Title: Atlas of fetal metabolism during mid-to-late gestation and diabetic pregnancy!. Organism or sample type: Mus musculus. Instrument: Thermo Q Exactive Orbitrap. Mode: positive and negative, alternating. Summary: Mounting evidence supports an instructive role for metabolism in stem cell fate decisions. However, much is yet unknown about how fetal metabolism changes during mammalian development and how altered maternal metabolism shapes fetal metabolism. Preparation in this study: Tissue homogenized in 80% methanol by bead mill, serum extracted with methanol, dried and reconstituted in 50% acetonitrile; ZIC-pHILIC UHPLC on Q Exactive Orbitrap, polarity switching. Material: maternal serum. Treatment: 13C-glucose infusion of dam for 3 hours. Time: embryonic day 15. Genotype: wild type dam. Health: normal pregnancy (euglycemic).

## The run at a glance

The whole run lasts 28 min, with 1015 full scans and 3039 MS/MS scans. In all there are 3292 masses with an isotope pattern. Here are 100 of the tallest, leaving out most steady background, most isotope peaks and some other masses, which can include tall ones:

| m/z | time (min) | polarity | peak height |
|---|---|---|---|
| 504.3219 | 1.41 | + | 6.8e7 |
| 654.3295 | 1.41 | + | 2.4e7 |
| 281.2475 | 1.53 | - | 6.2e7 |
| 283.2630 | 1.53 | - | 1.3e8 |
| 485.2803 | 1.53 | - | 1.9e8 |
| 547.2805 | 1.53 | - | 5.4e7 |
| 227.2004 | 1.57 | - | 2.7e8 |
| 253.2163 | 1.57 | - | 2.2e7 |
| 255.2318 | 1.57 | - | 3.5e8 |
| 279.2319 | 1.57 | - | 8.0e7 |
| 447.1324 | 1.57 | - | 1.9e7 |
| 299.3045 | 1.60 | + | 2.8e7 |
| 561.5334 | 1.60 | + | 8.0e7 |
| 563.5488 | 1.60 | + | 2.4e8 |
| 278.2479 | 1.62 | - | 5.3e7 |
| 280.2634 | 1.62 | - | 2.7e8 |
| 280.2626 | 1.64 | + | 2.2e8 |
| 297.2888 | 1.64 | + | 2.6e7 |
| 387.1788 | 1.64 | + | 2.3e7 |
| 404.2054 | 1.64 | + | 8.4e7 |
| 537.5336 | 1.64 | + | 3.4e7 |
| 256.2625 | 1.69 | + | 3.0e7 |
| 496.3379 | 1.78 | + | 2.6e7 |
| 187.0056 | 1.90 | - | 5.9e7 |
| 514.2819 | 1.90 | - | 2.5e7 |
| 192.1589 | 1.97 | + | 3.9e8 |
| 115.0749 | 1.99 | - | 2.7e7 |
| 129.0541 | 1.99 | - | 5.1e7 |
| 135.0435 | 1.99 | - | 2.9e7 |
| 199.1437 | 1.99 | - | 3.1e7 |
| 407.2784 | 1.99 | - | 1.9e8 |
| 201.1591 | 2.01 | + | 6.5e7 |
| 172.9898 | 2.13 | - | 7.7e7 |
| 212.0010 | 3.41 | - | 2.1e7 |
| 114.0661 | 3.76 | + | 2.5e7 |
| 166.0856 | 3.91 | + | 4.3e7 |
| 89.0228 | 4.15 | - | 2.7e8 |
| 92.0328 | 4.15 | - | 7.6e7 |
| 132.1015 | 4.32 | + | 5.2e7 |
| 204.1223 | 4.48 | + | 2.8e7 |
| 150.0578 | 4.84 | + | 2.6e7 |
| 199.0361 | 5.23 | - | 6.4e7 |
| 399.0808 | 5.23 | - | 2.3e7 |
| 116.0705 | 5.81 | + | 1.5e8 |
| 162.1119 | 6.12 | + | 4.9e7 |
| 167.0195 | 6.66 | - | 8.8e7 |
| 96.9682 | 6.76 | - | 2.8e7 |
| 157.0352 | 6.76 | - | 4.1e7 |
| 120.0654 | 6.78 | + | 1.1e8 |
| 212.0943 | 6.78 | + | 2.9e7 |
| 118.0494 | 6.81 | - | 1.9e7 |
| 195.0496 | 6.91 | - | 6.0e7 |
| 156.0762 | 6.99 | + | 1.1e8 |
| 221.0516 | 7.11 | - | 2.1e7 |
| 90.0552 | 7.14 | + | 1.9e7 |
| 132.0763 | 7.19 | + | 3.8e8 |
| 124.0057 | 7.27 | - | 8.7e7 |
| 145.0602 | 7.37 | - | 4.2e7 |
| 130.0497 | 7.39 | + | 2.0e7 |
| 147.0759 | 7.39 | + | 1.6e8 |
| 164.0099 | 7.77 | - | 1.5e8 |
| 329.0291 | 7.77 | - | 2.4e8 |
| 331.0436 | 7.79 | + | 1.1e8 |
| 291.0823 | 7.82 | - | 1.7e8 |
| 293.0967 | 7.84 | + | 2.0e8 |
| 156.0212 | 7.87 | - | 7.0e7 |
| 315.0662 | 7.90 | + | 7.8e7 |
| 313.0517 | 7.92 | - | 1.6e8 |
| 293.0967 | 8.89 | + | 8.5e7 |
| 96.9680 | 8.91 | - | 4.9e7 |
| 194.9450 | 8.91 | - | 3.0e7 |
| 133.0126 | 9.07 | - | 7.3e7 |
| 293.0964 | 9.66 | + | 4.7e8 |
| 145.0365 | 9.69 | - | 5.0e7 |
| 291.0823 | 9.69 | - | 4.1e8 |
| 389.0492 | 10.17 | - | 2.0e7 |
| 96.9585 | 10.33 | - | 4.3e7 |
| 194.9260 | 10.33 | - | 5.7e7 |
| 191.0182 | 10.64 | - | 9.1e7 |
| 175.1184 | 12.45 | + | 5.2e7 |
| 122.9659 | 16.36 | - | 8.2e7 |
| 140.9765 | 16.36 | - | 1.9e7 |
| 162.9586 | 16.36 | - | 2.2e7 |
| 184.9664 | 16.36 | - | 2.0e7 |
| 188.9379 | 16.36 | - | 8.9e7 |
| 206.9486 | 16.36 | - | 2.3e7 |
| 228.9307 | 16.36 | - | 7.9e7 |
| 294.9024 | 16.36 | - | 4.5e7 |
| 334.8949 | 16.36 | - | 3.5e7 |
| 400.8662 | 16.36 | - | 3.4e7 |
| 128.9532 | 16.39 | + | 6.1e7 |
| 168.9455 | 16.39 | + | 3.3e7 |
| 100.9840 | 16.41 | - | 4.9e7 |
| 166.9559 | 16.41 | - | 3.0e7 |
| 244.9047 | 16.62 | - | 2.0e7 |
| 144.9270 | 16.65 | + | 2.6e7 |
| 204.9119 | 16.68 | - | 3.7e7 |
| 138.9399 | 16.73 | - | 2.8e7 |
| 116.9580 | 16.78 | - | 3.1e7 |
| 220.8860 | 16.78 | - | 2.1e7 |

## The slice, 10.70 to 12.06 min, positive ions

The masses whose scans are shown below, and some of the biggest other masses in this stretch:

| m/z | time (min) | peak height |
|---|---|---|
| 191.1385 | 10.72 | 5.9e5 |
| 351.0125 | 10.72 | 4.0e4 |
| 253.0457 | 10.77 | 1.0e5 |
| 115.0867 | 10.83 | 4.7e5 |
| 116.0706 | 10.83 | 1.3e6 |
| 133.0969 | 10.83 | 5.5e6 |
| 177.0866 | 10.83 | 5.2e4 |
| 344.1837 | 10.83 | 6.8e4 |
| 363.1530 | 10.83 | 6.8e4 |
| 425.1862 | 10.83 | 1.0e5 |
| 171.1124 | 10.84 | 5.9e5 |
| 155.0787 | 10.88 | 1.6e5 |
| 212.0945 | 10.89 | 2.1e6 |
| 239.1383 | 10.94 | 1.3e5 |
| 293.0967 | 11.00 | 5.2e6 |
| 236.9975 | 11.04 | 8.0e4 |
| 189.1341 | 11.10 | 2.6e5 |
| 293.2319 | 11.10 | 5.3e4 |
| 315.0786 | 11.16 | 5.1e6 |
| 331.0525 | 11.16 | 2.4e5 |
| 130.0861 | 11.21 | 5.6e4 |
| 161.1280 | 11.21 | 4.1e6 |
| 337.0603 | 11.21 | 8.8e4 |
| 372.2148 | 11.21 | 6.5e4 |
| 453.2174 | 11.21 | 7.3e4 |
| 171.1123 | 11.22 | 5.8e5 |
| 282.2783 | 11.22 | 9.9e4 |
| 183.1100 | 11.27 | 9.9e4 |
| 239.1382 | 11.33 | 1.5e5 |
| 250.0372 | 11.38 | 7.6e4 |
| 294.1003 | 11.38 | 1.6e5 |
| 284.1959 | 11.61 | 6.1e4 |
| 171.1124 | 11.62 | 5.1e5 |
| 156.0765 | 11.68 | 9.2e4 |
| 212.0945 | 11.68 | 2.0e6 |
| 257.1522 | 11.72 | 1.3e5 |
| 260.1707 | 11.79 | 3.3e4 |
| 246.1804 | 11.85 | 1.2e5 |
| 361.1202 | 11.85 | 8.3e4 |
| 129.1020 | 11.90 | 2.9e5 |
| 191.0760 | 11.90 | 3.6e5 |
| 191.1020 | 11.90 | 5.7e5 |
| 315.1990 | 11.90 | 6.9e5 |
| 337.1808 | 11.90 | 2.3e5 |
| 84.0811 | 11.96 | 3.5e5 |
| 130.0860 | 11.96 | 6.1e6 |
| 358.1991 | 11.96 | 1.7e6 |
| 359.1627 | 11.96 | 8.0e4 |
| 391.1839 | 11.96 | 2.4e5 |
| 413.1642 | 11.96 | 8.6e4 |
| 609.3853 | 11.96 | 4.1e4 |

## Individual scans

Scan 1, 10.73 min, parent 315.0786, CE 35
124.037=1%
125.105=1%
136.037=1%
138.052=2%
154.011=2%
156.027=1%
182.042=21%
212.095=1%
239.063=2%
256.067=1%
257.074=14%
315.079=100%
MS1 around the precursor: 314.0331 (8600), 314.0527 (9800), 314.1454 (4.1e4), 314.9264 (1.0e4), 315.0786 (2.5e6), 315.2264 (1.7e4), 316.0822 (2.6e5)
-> Putatively EDTA (C10H16N2O8, [M+Na]+): O=C(O)CN(CCN(CC(=O)O)CC(=O)O)CC(=O)O.
Fragment ions: 138.052 C5H9NNaO2+; 154.011 C4H5NNaO4+; 156.027 C4H7NNaO4+; 182.042 C6H9NNaO4+; 239.063 C8H12N2NaO5+ loss of C2H4O3; 257.074 C8H14N2NaO6+ loss of C2H2O2; 315.079 C10H16N2NaO8+ precursor

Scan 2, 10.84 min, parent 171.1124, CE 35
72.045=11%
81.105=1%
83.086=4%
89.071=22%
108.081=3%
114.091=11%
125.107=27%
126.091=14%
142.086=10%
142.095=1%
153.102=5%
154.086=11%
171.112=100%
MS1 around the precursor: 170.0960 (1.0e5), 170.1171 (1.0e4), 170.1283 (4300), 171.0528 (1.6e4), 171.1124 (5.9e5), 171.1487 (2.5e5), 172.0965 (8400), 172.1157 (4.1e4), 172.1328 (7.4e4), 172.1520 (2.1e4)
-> Ion formula C8H15N2O2+; adduct and structure open. Estimated probability 0.99.
Fragment ions: 72.045 C3H6NO+ loss of C5H9NO; 83.086 C6H11+ loss of C2H4N2O2; 89.071 C3H9N2O+ loss of C5H6O; 108.081 C7H10N+ loss of CH5NO2; 114.091 C6H12NO+ loss of C2H3NO; 125.107 C7H13N2+ loss of CH2O2; 126.091 C7H12NO+ loss of CH3NO; 142.086 C7H12NO2+ loss of CH3N; 153.102 C8H13N2O+ loss of H2O; 154.086 C8H12NO2+ loss of NH3; 171.112 C8H15N2O2+ precursor
Candidates for C8H14N2O2 [M+H]+, with the chance of each: 1,5-diazecane-2,6-dione, O=C1CCCCNC(=O)CCN1 0.10; none of these 0.90

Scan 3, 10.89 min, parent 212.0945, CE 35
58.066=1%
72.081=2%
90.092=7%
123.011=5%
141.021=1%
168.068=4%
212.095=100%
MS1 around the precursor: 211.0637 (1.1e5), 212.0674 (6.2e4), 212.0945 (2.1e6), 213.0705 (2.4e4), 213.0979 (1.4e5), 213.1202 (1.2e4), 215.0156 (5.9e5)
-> Ion formula C7H18NO4S+; adduct and structure open. Estimated probability 1.00. Class: Organic sulfonic acids and derivatives.
Fragment ions: 58.066 C3H8N+; 72.081 C4H10N+; 90.092 C4H12NO+; 123.011 C3H7O3S+ loss of C4H11NO; 141.021 C3H9O4S+ loss of C4H9N; 168.068 C5H14NO3S+ loss of C2H4O; 212.095 C7H18NO4S+ precursor

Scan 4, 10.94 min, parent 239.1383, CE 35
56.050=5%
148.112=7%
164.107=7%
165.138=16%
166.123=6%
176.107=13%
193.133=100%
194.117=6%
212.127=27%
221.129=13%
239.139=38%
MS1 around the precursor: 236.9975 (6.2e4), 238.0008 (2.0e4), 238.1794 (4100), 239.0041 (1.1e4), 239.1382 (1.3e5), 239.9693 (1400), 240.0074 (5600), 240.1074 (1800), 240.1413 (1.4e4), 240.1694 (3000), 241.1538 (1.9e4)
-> Ion formula C12H19N2O3+; adduct and structure open. Estimated probability 0.98. Class: Carboxylic acids and derivatives.
Fragment ions: 56.050 C3H6N+; 148.112 C10H14N+ loss of C2H5NO3; 164.107 C10H14NO+ loss of C2H5NO2; 165.138 C10H17N2+ loss of C2H2O3; 166.123 C10H16NO+ loss of C2H3NO2; 176.107 C11H14NO+ loss of CH5NO2; 193.133 C11H17N2O+ loss of CH2O2; 194.117 C11H16NO2+ loss of CH3NO; 212.127 C11H18NO3+ loss of HCN; 221.129 C12H17N2O2+ loss of H2O; 239.139 C12H19N2O3+ precursor
Candidates for C12H18N2O3 [M+H]+, with the chance of each: O=C(O)C1C2CNCC(C2)C2CCCC(=O)N21 0.04; 2-amino-6-(2-formyl-5-methylpyrrol-1-yl)hexanoic acid, Cc1ccc(C=O)n1CCCCC(N)C(=O)O (in silico) 0.04; O=C(O)C1CC2(CN1)CC1(CCCC1)NC2=O 0.03; none of these 0.89

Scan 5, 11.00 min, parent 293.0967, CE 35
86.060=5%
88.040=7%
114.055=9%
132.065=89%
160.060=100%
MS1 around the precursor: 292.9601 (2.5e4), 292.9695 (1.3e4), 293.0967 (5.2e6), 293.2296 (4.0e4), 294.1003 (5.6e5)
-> Level 2: EDTA | C10H16N2O8 | [M+H]+ | O=C(O)CN(CCN(CC(=O)O)CC(=O)O)CC(=O)O. Class: Carboxylic acids and derivatives.
Fragment ions: 86.060 C4H8NO+; 88.040 C3H6NO2+; 114.055 C5H8NO2+; 132.065 C5H10NO3+; 160.060 C6H10NO4+ from *CCN(CC(=O)O)CC(=O)O

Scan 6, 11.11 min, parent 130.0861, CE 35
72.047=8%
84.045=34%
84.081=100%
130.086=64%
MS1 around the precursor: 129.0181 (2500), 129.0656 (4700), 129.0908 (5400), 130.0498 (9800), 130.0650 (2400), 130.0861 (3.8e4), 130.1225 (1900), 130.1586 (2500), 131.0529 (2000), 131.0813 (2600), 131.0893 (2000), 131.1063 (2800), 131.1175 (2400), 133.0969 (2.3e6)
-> C6H12NO2+; most likely C6H11NO2 as [M+H]+. No structure assigned. Estimated probability 0.77.
Fragment ions: 84.045 C4H6NO+ loss of C2H6O; 84.081 C5H10N+ loss of CH2O2; 130.086 C6H12NO2+ precursor
Candidates for C6H11NO2 [M+H]+, with the chance of each: Pipecolic acid, O=C(O)C1CCCCN1 0.11; 1-(azetidin-1-yl)-2-hydroxypropan-1-one, CC(O)C(=O)N1CCC1 0.03; none of these 0.86

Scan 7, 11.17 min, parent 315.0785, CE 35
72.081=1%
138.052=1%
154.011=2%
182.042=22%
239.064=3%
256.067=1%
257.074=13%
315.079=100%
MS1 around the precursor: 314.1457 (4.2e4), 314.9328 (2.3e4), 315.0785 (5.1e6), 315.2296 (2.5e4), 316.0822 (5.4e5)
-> [M+Na]+ of EDTA (C10H16N2O8); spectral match. O=C(O)CN(CCN(CC(=O)O)CC(=O)O)CC(=O)O Isomers are not excluded. (Organic acids and derivatives > Carboxylic acids and derivatives).
Fragment ions: 72.081 C4H10N+; 138.052 C5H9NNaO2+; 154.011 C4H5NNaO4+; 182.042 C6H9NNaO4+; 239.064 C8H12N2NaO5+ loss of C2H4O3; 257.074 C8H14N2NaO6+ loss of C2H2O2; 315.079 C10H16N2NaO8+ precursor

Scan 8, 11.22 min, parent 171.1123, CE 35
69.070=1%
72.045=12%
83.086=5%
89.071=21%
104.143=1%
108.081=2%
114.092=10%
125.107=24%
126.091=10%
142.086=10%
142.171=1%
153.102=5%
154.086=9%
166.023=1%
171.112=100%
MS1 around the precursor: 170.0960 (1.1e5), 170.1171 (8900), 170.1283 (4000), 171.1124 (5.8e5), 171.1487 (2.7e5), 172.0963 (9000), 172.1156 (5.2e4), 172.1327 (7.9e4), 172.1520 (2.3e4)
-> Ion formula C8H15N2O2+; adduct and structure open. Estimated probability 0.99.
Fragment ions: 69.070 C5H9+; 72.045 C3H6NO+ loss of C5H9NO; 83.086 C6H11+ loss of C2H4N2O2; 89.071 C3H9N2O+ loss of C5H6O; 108.081 C7H10N+ loss of CH5NO2; 114.092 C6H12NO+ loss of C2H3NO; 125.107 C7H13N2+ loss of CH2O2; 126.091 C7H12NO+ loss of CH3NO; 142.086 C7H12NO2+ loss of CH3N; 153.102 C8H13N2O+ loss of H2O; 154.086 C8H12NO2+ loss of NH3; 171.112 C8H15N2O2+ precursor
Candidates for C8H14N2O2 [M+H]+, with the chance of each: 1,5-diazecane-2,6-dione, O=C1CCCCNC(=O)CCN1 0.10; none of these 0.90

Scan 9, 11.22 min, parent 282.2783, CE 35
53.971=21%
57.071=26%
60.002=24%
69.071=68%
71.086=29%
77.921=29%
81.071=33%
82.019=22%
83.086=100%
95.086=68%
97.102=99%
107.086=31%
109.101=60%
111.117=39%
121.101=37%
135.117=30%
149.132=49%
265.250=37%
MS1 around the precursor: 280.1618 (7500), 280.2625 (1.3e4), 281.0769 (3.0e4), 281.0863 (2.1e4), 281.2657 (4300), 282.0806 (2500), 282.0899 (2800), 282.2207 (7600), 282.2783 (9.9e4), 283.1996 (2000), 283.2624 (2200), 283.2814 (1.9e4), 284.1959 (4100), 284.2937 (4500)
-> Ion formula C18H36NO+; adduct and structure open. Estimated probability 1.00. Class: Fatty Acyls.
Fragment ions: 57.071 C4H9+; 69.071 C5H9+; 71.086 C5H11+; 81.071 C6H9+; 83.086 C6H11+; 95.086 C7H11+; 97.102 C7H13+; 107.086 C8H11+; 109.101 C8H13+; 111.117 C8H15+; 121.101 C9H13+; 135.117 C10H15+; 149.132 C11H17+

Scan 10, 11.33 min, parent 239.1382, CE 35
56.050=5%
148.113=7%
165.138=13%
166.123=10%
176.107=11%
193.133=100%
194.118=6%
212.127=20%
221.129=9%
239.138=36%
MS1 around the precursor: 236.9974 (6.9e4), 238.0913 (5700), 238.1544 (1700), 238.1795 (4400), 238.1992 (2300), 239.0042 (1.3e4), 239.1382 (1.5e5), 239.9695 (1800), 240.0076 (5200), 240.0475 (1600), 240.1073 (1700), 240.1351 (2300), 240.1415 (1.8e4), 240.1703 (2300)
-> Ion formula C12H19N2O3+; adduct and structure open. Estimated probability 0.98. Class: Carboxylic acids and derivatives.
Fragment ions: 56.050 C3H6N+; 148.113 C10H14N+ loss of C2H5NO3; 165.138 C10H17N2+ loss of C2H2O3; 166.123 C10H16NO+ loss of C2H3NO2; 176.107 C11H14NO+ loss of CH5NO2; 193.133 C11H17N2O+ loss of CH2O2; 194.118 C11H16NO2+ loss of CH3NO; 212.127 C11H18NO3+ loss of HCN; 221.129 C12H17N2O2+ loss of H2O; 239.138 C12H19N2O3+ precursor
Candidates for C12H18N2O3 [M+H]+, with the chance of each: O=C(O)C1C2CNCC(C2)C2CCCC(=O)N21 0.04; 2-amino-6-(2-formyl-5-methylpyrrol-1-yl)hexanoic acid, Cc1ccc(C=O)n1CCCCC(N)C(=O)O (in silico) 0.04; O=C(O)C1CC2(CN1)CC1(CCCC1)NC2=O 0.03; none of these 0.89

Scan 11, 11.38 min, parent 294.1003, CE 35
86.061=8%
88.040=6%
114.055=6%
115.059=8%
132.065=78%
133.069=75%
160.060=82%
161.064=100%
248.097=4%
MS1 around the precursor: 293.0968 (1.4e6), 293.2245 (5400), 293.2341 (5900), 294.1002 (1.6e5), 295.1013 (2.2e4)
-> Ion formula C10H17N2O8+; adduct and structure open. What was isolated is the M+1 isotope of that ion.

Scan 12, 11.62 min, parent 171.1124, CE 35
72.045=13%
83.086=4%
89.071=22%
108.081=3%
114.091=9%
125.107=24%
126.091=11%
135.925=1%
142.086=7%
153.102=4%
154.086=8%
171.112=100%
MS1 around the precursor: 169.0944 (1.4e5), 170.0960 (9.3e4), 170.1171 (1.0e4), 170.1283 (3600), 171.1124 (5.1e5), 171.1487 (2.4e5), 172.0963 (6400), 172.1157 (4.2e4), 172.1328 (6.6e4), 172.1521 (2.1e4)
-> Ion formula C8H15N2O2+; adduct and structure open. Estimated probability 0.99.
Fragment ions: 72.045 C3H6NO+ loss of C5H9NO; 83.086 C6H11+ loss of C2H4N2O2; 89.071 C3H9N2O+ loss of C5H6O; 108.081 C7H10N+ loss of CH5NO2; 114.091 C6H12NO+ loss of C2H3NO; 125.107 C7H13N2+ loss of CH2O2; 126.091 C7H12NO+ loss of CH3NO; 142.086 C7H12NO2+ loss of CH3N; 153.102 C8H13N2O+ loss of H2O; 154.086 C8H12NO2+ loss of NH3; 171.112 C8H15N2O2+ precursor
Candidates for C8H14N2O2 [M+H]+, with the chance of each: 1,5-diazecane-2,6-dione, O=C1CCCCNC(=O)CCN1 0.10; none of these 0.90

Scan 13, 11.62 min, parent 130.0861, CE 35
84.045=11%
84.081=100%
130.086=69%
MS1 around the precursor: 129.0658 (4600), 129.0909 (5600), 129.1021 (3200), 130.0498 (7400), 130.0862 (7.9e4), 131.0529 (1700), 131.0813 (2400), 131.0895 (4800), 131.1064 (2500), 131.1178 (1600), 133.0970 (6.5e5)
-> C6H12NO2+; most likely C6H11NO2 as [M+H]+. No structure assigned. Estimated probability 0.98. Class: Carboxylic acids and derivatives.
Fragment ions: 84.045 C4H6NO+ loss of C2H6O; 84.081 C5H10N+ loss of CH2O2; 130.086 C6H12NO2+ precursor
Candidates for C6H11NO2 [M+H]+, with the chance of each: Pipecolic acid, O=C(O)C1CCCCN1 0.10; none of these 0.90

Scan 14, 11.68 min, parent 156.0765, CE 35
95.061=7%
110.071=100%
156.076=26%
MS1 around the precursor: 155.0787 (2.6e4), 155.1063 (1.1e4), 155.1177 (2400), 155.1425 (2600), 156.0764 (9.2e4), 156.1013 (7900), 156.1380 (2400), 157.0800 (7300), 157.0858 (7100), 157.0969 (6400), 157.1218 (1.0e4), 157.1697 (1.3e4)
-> histidine, NC(Cc1c[nH]cn1)C(=O)O; C6H9N3O2, [M+H]+. No standard was run. Estimated probability 0.95. Class: Carboxylic acids and derivatives.
Fragment ions: 95.061 C5H7N2+ loss of CH3NO2; 110.071 C5H8N3+ histidine immonium; 156.076 C6H10N3O2+ precursor
Candidates for C6H9N3O2 [M+H]+, with the chance of each: histidine, NC(Cc1c[nH]cn1)C(=O)O 0.95; none of these 0.05

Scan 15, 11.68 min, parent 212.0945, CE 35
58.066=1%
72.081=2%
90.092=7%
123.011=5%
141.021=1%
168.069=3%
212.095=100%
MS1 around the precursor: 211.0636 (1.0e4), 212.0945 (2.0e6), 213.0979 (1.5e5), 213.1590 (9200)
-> Ion formula C7H18NO4S+; adduct and structure open. Estimated probability 1.00.
Fragment ions: 58.066 C3H8N+; 72.081 C4H10N+; 90.092 C4H12NO+; 123.011 C3H7O3S+ loss of C4H11NO; 141.021 C3H9O4S+ loss of C4H9N; 168.069 C5H14NO3S+ loss of C2H4O; 212.095 C7H18NO4S+ precursor

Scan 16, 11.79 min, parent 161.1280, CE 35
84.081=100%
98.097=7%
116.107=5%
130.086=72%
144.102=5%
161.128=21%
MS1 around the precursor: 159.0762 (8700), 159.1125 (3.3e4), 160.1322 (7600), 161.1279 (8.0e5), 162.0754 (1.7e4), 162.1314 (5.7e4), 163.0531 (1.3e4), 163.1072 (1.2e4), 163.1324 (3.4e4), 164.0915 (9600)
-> [M+H]+, C7H16N2O2, CNCCCCC(N)C(=O)O, N-Methyllysine [level 2].
Fragment ions: 84.081 C5H10N+ loss of C2H7NO2; 98.097 C6H12N+ loss of CH5NO2; 116.107 C6H14NO+ loss of CH3NO; 130.086 C6H12NO2+ loss of CH5N; 144.102 C7H14NO2+ loss of NH3; 161.128 C7H17N2O2+ precursor

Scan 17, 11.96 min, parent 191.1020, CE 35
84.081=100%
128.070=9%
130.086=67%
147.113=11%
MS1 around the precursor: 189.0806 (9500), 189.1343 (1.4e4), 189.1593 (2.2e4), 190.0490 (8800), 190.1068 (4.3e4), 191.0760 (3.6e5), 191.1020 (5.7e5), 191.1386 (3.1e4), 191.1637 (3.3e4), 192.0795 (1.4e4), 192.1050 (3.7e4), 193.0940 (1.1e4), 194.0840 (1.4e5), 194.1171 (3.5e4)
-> Ion formula C7H15N2O4+; adduct and structure open. Estimated probability 1.00.
Fragment ions: 84.081 C5H10N+; 128.070 C6H10NO2+ loss of CH5NO2; 130.086 C6H12NO2+ loss of CH3NO2; 147.113 C6H15N2O2+ loss of CO2
Candidates for C7H14N2O4 [M+H]+, with the chance of each: 6-amino-2-(carboxyamino)hexanoic acid, NCCCCC(NC(=O)O)C(=O)O 0.24; Lysine Nz-Carboxylic Acid, NC(CCCCNC(=O)O)C(=O)O 0.13; none of these 0.63

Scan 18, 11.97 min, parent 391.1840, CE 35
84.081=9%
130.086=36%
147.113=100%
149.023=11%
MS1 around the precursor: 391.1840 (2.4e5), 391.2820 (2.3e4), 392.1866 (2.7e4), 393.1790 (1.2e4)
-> Small ions: 147.113 C6H15N2O2+, 84.081 C5H10N+. Ranked ion formulas (unconfirmed): C20H27N2O6+ 0.21. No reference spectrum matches.

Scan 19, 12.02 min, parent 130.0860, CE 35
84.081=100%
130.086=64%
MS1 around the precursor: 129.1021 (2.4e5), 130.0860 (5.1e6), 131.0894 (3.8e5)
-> Ion formula C6H12NO2+; adduct and structure open. Estimated probability 1.00.
Fragment ions: 84.081 C5H10N+ loss of CH2O2; 130.086 C6H12NO2+ precursor

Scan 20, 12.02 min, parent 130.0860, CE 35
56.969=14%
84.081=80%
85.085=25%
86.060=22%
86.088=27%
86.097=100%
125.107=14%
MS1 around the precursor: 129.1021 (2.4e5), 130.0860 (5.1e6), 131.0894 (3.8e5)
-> C6H12NO2+; most likely C6H11NO2 as [M+H]+. No structure assigned. Estimated probability 0.98.
Fragment ions: 84.081 C5H10N+ loss of CH2O2; 86.060 C4H8NO+ loss of C2H4O; 86.097 C5H12N+ loss of CO2
Candidates for C6H11NO2 [M+H]+, with the chance of each: Pipecolic acid, O=C(O)C1CCCCN1 0.08; 2-iminohexanoic acid, CCCCC(=N)C(=O)O 0.04; 1-Piperidine carboxylic acid, O=C(O)N1CCCCC1 0.04; 2-imino-3-methylpentanoic acid, CCC(C)C(=N)C(=O)O 0.03; none of these 0.81

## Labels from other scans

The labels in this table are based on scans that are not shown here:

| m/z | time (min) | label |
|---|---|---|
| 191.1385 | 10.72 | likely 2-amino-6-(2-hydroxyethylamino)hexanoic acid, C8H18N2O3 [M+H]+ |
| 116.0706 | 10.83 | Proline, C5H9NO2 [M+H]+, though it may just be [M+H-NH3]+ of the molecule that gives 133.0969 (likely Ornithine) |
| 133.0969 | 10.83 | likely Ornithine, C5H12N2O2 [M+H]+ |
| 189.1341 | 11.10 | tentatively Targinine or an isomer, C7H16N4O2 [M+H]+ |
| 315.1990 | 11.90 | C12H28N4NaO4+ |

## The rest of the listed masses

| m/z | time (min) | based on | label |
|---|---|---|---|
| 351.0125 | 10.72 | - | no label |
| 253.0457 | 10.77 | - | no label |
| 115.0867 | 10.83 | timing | probably [M+H-H2O]+ of the molecule that gives 133.0969 (likely Ornithine) |
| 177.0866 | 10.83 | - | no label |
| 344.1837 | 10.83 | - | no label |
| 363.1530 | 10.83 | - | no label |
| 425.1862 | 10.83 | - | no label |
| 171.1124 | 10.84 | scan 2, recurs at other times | C8H15N2O2+ (perhaps background, or a peak's tail) |
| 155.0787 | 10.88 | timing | probably [M+Na]+ of the molecule that gives 133.0969 (likely Ornithine) |
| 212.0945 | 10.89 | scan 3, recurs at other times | C7H18NO4S+ (perhaps background, or a peak's tail) |
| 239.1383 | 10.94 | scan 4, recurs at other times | C12H19N2O3+ (perhaps background, or a peak's tail) |
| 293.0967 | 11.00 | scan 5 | putatively EDTA, C10H16N2O8 [M+H]+, usually a lab contaminant |
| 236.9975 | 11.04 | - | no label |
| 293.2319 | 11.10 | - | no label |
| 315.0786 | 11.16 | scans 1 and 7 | putatively EDTA, C10H16N2O8 [M+Na]+, usually a lab contaminant |
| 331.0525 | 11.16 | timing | probably [M+K]+ of the molecule that gives 315.0786 (putatively EDTA), usually a lab contaminant |
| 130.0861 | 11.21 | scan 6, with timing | C6H12NO2+, probably an in-source fragment of the molecule that gives 161.1280 (putatively N-Methyllysine) |
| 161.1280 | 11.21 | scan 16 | putatively N-Methyllysine, C7H16N2O2 [M+H]+ |
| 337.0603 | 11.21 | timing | probably [M+2Na-H]+ of the molecule that gives 315.0786 (putatively EDTA), usually a lab contaminant |
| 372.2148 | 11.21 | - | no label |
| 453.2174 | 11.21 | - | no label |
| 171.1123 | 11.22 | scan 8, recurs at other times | C8H15N2O2+ (perhaps background, or a peak's tail) |
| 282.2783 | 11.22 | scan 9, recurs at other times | C18H36NO+ (perhaps background, or a peak's tail) |
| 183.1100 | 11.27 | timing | probably [M+Na]+ of the molecule that gives 161.1280 (putatively N-Methyllysine) |
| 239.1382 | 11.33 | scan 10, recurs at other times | C12H19N2O3+ (perhaps background, or a peak's tail) |
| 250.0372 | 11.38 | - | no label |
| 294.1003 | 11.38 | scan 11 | perhaps an isotope peak of C10H17N2O8+ |
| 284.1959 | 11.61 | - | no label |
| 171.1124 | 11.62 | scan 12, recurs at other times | C8H15N2O2+ (perhaps background, or a peak's tail) |
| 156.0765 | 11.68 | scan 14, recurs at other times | histidine, C6H9N3O2 [M+H]+ (perhaps background, or a peak's tail) |
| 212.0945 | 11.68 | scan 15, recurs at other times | C7H18NO4S+ (perhaps background, or a peak's tail) |
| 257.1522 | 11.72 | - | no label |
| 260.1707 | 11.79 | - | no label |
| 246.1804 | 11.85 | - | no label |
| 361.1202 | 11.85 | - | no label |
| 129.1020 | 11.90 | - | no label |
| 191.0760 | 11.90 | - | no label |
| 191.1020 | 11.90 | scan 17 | C7H15N2O4+ |
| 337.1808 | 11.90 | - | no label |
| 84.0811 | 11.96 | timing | probably an in-source fragment of the molecule that gives 130.0860 (C6H11NO2) |
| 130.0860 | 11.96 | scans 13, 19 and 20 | probably C6H11NO2 [M+H]+ |
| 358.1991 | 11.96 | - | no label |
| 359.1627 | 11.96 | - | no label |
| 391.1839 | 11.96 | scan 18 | no label |
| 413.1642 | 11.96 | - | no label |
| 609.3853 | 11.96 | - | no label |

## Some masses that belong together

- At 10.83 min, 3 masses probably come from one molecule, likely Ornithine (C5H12N2O2): 133.0969 [M+H]+, 155.0787 [M+Na]+ and 115.0867 [M+H-H2O]+.
- At 11.16 min, 3 masses probably come from one molecule, putatively EDTA (C10H16N2O8), usually a lab contaminant: 315.0786 [M+Na]+, 331.0525 [M+K]+ and 337.0603 [M+2Na-H]+.
- At 11.21 min, 3 masses probably come from one molecule, putatively N-Methyllysine (C7H16N2O2): 161.1280 [M+H]+, 183.1100 [M+Na]+ and 130.0861 fragment.
- At 11.96 min, 2 masses probably come from one molecule, C6H11NO2: 130.0860 [M+H]+ and 84.0811 fragment.